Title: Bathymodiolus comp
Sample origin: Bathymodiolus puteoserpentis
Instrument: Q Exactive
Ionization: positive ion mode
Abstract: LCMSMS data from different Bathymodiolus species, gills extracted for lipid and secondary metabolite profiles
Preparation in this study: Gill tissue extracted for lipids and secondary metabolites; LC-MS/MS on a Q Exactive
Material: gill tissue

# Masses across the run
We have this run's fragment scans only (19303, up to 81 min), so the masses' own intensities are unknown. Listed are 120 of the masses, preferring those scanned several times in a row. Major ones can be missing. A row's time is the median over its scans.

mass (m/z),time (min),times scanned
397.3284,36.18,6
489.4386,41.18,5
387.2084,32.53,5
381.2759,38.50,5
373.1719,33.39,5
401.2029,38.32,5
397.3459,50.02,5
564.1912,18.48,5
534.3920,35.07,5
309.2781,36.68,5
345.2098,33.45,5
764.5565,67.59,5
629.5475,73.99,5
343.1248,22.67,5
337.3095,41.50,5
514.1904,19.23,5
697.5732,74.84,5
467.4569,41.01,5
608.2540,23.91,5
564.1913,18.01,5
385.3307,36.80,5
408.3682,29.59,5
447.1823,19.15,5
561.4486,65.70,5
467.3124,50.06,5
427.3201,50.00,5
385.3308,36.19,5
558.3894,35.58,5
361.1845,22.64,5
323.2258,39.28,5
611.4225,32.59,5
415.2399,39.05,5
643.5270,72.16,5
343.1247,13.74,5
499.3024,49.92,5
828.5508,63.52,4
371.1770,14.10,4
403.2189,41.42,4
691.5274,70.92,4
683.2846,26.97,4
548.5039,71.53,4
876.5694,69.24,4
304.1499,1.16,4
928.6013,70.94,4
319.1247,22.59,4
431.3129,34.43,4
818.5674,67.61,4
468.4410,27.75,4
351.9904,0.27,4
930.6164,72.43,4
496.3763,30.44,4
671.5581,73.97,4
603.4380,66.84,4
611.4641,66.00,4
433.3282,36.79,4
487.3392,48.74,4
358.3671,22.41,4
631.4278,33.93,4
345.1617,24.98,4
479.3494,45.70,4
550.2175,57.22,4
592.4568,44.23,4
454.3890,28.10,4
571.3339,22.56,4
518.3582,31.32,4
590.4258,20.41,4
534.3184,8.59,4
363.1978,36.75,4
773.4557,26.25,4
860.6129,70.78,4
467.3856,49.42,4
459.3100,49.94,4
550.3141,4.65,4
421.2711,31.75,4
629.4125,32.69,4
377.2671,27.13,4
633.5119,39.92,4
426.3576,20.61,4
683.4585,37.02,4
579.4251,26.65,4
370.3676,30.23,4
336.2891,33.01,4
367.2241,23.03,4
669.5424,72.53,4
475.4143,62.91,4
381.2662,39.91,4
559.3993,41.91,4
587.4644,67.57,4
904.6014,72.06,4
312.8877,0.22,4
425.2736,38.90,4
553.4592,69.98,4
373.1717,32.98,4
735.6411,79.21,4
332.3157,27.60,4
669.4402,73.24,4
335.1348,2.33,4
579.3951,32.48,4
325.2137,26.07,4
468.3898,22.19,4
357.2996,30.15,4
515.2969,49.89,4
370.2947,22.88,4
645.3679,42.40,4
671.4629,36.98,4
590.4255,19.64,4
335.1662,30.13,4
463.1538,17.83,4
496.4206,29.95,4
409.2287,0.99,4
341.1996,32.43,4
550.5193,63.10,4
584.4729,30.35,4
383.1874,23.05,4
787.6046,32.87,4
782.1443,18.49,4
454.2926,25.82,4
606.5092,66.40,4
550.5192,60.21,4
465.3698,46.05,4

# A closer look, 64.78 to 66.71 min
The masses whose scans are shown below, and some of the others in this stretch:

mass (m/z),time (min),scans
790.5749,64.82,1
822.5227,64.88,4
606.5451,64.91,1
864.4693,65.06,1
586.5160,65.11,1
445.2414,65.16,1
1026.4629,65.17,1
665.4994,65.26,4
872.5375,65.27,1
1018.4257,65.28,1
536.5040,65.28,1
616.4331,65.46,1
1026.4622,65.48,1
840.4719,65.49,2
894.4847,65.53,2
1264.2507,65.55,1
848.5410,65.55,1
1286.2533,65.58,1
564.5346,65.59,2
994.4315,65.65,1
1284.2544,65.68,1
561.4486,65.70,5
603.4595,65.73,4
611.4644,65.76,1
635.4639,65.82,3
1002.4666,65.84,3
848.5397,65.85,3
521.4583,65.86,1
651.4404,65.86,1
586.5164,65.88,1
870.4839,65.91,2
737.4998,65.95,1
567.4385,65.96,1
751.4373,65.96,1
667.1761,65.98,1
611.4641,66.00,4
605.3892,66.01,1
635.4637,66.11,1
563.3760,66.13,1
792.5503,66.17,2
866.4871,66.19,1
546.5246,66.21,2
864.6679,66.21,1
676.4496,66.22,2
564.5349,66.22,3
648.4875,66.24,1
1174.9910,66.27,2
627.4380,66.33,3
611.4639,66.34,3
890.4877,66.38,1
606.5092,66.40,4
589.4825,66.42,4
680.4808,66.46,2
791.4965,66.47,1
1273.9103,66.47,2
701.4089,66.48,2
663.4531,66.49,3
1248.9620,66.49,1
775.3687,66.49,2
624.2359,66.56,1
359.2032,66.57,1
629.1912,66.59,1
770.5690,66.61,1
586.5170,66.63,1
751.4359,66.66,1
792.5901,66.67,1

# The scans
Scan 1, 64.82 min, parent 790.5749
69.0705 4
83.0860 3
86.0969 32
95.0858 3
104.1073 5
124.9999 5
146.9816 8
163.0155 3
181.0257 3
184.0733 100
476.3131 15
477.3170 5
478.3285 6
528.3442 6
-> Probably PC O-38:7, C46H80NO7P, as [M+H]+.
Assigned peaks:
- 86.0969: C5H12N+
- 104.1073: C5H14NO+
- 124.9999: C2H6O4P+
- 184.0733: C5H15NO4P+

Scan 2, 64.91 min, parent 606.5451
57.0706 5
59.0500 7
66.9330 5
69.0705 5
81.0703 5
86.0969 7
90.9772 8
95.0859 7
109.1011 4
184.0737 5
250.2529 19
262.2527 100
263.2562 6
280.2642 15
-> Ion C38H72NO4+, likely [M+H]+ of C38H71NO4; structure open.
Assigned peaks:
- 57.0706: C4H9+
- 59.0500: C3H7O+
- 69.0705: C5H9+
- 81.0703: C6H9+
- 86.0969: C5H12N+
- 95.0859: C7H11+
- 109.1011: C8H13+
- 250.2529: C17H32N+
- 262.2527: C18H32N+
- 280.2642: C18H34NO+

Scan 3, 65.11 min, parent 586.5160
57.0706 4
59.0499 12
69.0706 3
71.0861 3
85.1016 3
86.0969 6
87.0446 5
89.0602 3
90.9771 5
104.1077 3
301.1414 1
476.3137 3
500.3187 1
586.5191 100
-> Small ions: 104.1077 C5H14NO+, 89.0602 C4H9O2+, 87.0446 C4H7O2+, 86.0969 C5H12N+, 85.1016 C6H13+, 71.0861 C5H11+, 69.0706 C5H9+, 57.0706 C4H9+. Commonly read as 104.1077 (choline), 89.0602 (polyethylene glycol unit), though other structures fit. No confident formula. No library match.

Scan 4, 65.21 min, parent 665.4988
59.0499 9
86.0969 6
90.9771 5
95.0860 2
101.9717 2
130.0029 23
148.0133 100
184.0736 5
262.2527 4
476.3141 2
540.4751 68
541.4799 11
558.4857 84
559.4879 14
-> Ion C36H71N2NaO5P+, likely [M+Na]+ of C36H71N2O5P; structure open. This ion alone may not settle the call.
Assigned peaks:
- 59.0499: C3H7O+
- 86.0969: C5H12N+
- 148.0133: C2H8NNaO3P+
- 540.4751: C34H63NNaO2+

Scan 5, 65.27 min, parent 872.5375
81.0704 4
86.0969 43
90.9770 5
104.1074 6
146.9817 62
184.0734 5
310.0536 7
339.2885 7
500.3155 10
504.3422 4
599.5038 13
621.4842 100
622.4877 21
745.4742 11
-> Small ions: 104.1074 C5H14NO+, 86.0969 C5H12N+. No confident formula. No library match.

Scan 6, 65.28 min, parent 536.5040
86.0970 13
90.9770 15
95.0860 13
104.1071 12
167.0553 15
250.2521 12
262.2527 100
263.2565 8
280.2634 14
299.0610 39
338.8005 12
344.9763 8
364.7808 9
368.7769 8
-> Composition C34H66NO3+; not identified further.

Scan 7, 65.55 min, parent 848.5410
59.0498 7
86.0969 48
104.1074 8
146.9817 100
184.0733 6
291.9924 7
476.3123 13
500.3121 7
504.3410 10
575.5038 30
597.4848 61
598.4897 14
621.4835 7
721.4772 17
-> Small ions: 104.1074 C5H14NO+, 86.0969 C5H12N+, 59.0498 C3H7O+. No confident formula. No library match.

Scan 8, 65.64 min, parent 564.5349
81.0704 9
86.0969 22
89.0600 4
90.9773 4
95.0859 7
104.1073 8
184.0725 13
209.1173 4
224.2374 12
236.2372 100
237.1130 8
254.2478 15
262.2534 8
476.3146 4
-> A weak lead: Cer 36:2;O2, C36H69NO3, [M+H]+.
Assigned peaks:
- 81.0704: C6H9+
- 86.0969: C5H12N+
- 95.0859: C7H11+
- 104.1073: C5H14NO+
- 224.2374: C15H30N+
- 236.2372: C16H30N+
- 254.2478: C16H32NO+
- 262.2534: C18H32N+

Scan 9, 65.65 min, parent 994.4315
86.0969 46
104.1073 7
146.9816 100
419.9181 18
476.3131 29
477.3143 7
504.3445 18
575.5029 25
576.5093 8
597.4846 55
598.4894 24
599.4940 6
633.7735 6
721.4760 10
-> Small ions: 104.1073 C5H14NO+, 86.0969 C5H12N+. No confident formula. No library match.

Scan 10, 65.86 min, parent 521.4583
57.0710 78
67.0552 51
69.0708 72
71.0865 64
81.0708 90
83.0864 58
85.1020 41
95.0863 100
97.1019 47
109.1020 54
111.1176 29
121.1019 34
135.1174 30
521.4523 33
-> Small ions: 135.1174 C10H15+, 121.1019 C9H13+, 111.1176 C8H15+, 109.1020 C8H13+, 97.1019 C7H13+, 95.0863 C7H11+. No confident formula. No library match.

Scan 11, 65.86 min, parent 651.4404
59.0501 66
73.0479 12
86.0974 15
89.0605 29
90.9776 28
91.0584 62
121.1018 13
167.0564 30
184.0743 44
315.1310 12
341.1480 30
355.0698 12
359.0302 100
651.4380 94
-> Small ions: 121.1018 C9H13+, 89.0605 C4H9O2+. Commonly read as 89.0605 (polyethylene glycol unit), though other structures fit. No confident formula. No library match.

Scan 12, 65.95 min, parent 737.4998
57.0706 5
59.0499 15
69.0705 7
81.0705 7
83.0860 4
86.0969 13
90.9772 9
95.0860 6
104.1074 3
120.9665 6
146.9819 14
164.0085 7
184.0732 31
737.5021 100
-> Small ions: 104.1074 C5H14NO+, 95.0860 C7H11+, 86.0969 C5H12N+, 83.0860 C6H11+, 81.0705 C6H9+, 69.0705 C5H9+, 57.0706 C4H9+. No confident formula. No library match.

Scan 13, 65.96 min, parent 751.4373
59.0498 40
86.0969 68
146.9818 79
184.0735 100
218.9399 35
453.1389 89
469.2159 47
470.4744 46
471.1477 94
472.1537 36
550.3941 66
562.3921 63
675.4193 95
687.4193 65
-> Small ions: 86.0969 C5H12N+, 59.0498 C3H7O+. No confident formula. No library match.

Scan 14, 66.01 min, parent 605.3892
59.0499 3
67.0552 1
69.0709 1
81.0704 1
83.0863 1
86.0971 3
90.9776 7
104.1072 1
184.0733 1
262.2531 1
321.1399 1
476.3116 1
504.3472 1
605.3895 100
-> Small ions: 104.1072 C5H14NO+, 86.0971 C5H12N+, 83.0863 C6H11+, 81.0704 C6H9+. Commonly read as 104.1072 (choline), though other structures fit. No confident formula. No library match.

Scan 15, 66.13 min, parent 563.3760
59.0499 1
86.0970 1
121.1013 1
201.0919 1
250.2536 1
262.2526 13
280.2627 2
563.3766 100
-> Ion formula probably C27H56NaO10+. This ion alone may not settle the call.

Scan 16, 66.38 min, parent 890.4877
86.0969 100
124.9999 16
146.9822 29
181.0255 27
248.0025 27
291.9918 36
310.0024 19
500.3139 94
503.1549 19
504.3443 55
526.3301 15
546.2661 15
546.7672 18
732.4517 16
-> Small ions: 86.0969 C5H12N+. No confident formula. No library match.

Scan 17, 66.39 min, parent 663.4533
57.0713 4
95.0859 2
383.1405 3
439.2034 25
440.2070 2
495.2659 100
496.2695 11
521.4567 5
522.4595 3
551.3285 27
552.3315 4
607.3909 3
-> Likely Tris(2,4-di-tert-butylphenyl)phosphate, CC(C)(C)c1ccc(OP(=O)(Oc2ccc(C(C)(C)C)cc2C(C)(C)C)Oc2ccc(C(C)(C)C)cc2C(C)(C)C)c(C(C)(C)C)c1 (C42H63O4P, [M+H]+). Class: Organic phosphoric acids and derivatives.
Assigned peaks:
- 439.2034: C26H32O4P+
- 495.2659: C30H40O4P+
- 551.3285: C34H48O4P+
Chance of each structure for C42H63O4P [M+H]+:
- Tris(2,4-di-tert-butylphenyl)phosphate, CC(C)(C)c1ccc(OP(=O)(Oc2ccc(C(C)(C)C)cc2C(C)(C)C)Oc2ccc(C(C)(C)C)cc2C(C)(C)C)c(C(C)(C)C)c1 (0.81)
- something else (0.19)

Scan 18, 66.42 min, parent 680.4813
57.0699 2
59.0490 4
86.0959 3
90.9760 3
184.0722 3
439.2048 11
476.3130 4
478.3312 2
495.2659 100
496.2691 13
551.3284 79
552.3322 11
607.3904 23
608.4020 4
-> Comes out with scan 17, and the two masses fit one molecule, C42H63O4P, as [M+H]+ there and [M+NH4]+ here. Tentatively Tris(2,4-di-tert-butylphenyl)phosphate, CC(C)(C)c1ccc(OP(=O)(Oc2ccc(C(C)(C)C)cc2C(C)(C)C)Oc2ccc(C(C)(C)C)cc2C(C)(C)C)c(C(C)(C)C)c1 or a related isomer (C42H63O4P, [M+NH4]+).
Assigned peaks:
- 439.2048: C26H32O4P+
- 495.2659: C30H40O4P+
- 551.3284: C34H48O4P+
Chance of each structure for C42H63O4P [M+NH4]+:
- Tris(2,4-di-tert-butylphenyl)phosphate, CC(C)(C)c1ccc(OP(=O)(Oc2ccc(C(C)(C)C)cc2C(C)(C)C)Oc2ccc(C(C)(C)C)cc2C(C)(C)C)c(C(C)(C)C)c1 (0.43)
- tris(3,5-ditert-butylphenyl) phosphate, CC(C)(C)c1cc(OP(=O)(Oc2cc(C(C)(C)C)cc(C(C)(C)C)c2)Oc2cc(C(C)(C)C)cc(C(C)(C)C)c2)cc(C(C)(C)C)c1 (0.05)
- something else (0.52)

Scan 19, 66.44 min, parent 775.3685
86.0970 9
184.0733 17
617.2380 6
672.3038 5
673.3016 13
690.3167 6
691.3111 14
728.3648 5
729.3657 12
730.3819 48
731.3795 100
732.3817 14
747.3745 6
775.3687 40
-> Neutral losses: CO2 to 731.3795, CH2O2 to 729.3657. Small ions: 86.0970 C5H12N+. No confident formula. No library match.

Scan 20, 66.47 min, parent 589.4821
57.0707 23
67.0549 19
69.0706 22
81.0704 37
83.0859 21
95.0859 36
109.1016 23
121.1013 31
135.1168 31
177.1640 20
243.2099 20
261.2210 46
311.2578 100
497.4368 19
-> Small ions: 135.1168 C10H15+, 121.1013 C9H13+, 109.1016 C8H13+, 95.0859 C7H11+, 83.0859 C6H11+, 81.0704 C6H9+, 69.0706 C5H9+, 67.0549 C5H7+. No confident formula. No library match.

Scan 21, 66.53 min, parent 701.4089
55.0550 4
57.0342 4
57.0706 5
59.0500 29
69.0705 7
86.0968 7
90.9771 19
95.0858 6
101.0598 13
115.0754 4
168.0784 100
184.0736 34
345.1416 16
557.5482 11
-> Appears at about the same time as scan 17, and together they fit one molecule, C42H63O4P, as [M+H]+ there and [M+K]+ here. From this scan alone: Small ions: 101.0598 C5H9O2+, 95.0858 C7H11+, 86.0968 C5H12N+, 69.0705 C5H9+. No confident formula. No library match.

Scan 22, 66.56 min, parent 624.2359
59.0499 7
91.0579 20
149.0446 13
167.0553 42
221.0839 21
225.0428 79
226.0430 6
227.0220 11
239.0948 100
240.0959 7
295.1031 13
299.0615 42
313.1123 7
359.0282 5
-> Reads as siloxane background ion.

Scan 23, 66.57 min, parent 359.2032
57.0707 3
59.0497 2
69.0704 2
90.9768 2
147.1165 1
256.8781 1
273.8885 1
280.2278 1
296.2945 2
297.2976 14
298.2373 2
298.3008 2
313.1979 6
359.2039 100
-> Neutral losses: CH2O2 to 313.1979. Small ions: 69.0704 C5H9+, 59.0497 C3H7O+. No confident formula. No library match.

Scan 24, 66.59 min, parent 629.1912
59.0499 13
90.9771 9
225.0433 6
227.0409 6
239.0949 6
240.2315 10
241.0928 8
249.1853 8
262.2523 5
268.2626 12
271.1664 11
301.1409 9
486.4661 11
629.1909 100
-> Small ions: 59.0499 C3H7O+. No confident formula. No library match.

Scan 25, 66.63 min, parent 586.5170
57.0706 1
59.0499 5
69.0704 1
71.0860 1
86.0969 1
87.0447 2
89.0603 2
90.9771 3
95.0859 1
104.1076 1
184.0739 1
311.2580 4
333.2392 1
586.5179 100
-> Small ions: 104.1076 C5H14NO+, 95.0859 C7H11+, 89.0603 C4H9O2+, 87.0447 C4H7O2+, 86.0969 C5H12N+, 71.0860 C5H11+, 69.0704 C5H9+. Commonly read as 89.0603 (polyethylene glycol unit), though other structures fit. No confident formula. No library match.

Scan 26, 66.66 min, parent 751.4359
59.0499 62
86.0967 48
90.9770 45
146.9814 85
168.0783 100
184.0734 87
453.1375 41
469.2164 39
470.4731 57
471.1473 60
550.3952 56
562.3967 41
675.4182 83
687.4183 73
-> Small ions: 86.0967 C5H12N+, 59.0499 C3H7O+. No confident formula. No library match.

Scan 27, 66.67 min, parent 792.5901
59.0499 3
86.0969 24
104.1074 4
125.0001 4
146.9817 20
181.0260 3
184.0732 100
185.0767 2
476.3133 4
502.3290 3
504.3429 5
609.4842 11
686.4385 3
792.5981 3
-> Probably PC O-38:6, C46H82NO7P, as [M+H]+. This scan alone may not settle the call.
Assigned peaks:
- 86.0969: C5H12N+
- 125.0001: C2H6O4P+
- 184.0732: C5H15NO4P+
- 476.3133: C24H47NO6P+
- 792.5981: C46H83NO7P+ (precursor)

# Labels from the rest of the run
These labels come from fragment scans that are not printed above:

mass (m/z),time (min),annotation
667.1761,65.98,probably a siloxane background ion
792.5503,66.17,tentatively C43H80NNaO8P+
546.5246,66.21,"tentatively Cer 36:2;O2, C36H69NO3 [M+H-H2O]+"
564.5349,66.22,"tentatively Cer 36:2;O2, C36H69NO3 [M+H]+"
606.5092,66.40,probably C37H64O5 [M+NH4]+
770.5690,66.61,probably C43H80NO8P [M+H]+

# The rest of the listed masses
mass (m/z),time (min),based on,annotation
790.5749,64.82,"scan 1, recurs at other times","likely PC O-38:7, C46H80NO7P [M+H]+ (perhaps background, or a peak's tail)"
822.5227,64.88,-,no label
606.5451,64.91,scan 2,probably C38H71NO4 [M+H]+
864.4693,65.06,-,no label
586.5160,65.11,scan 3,no label
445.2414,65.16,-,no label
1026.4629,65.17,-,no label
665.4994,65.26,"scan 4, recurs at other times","probably C36H71N2O5P [M+Na]+ (perhaps background, or a peak's tail)"
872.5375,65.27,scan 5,no label
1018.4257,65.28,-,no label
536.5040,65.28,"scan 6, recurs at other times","probably C34H66NO3+ (perhaps background, or a peak's tail)"
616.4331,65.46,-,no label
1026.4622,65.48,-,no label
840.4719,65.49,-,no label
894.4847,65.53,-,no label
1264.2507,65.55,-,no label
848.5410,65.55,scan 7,no label
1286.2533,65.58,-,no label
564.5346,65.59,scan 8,"tentatively Cer 36:2;O2, C36H69NO3 [M+H]+"
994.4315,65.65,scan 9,no label
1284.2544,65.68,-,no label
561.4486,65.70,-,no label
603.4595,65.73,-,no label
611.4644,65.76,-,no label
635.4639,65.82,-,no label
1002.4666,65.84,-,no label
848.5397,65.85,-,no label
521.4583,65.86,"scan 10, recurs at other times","no label (perhaps background, or a peak's tail)"
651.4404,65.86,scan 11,no label
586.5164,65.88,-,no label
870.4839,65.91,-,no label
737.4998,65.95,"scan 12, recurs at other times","no label (perhaps background, or a peak's tail)"
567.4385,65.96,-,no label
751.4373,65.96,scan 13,no label
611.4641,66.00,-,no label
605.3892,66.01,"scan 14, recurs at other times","no label (perhaps background, or a peak's tail)"
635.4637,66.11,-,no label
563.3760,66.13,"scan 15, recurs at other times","tentatively C27H56NaO10+ (perhaps background, or a peak's tail)"
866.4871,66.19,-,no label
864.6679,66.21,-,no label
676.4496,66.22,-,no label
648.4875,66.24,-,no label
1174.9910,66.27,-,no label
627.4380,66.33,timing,probably [M+K]+ of the molecule that gives 606.5092 (C37H64O5)
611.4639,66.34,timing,probably [M+Na]+ of the molecule that gives 606.5092 (C37H64O5)
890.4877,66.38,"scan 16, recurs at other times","no label (perhaps background, or a peak's tail)"
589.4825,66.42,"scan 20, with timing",probably [M+H]+ of the molecule that gives 606.5092 (C37H64O5)
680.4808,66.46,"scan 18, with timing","probably [M+NH4]+ of the molecule that gives 663.4531 (likely Tris(2,4-di-tert-butylphenyl)phosphate), usually a lab contaminant"
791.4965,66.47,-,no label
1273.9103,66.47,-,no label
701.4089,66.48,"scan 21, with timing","probably [M+K]+ of the molecule that gives 663.4531 (likely Tris(2,4-di-tert-butylphenyl)phosphate), usually a lab contaminant"
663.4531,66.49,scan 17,"likely Tris(2,4-di-tert-butylphenyl)phosphate, C42H63O4P [M+H]+, usually a lab contaminant"
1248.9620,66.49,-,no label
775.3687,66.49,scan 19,no label
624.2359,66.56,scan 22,probably a siloxane background ion
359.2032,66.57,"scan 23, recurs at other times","no label (perhaps background, or a peak's tail)"
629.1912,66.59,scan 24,no label
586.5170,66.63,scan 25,no label
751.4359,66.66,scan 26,no label
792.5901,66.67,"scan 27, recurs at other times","likely PC O-38:6, C46H82NO7P [M+H]+ (perhaps background, or a peak's tail)"

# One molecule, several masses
- At 66.40 min, 4 masses probably come from one molecule, C37H64O5: 606.5092 [M+NH4]+, 589.4825 [M+H]+, 611.4639 [M+Na]+ and 627.4380 [M+K]+.
- At 66.49 min, 3 masses probably come from one molecule, likely Tris(2,4-di-tert-butylphenyl)phosphate (C42H63O4P), usually a lab contaminant: 663.4531 [M+H]+, 680.4808 [M+NH4]+ and 701.4089 [M+K]+.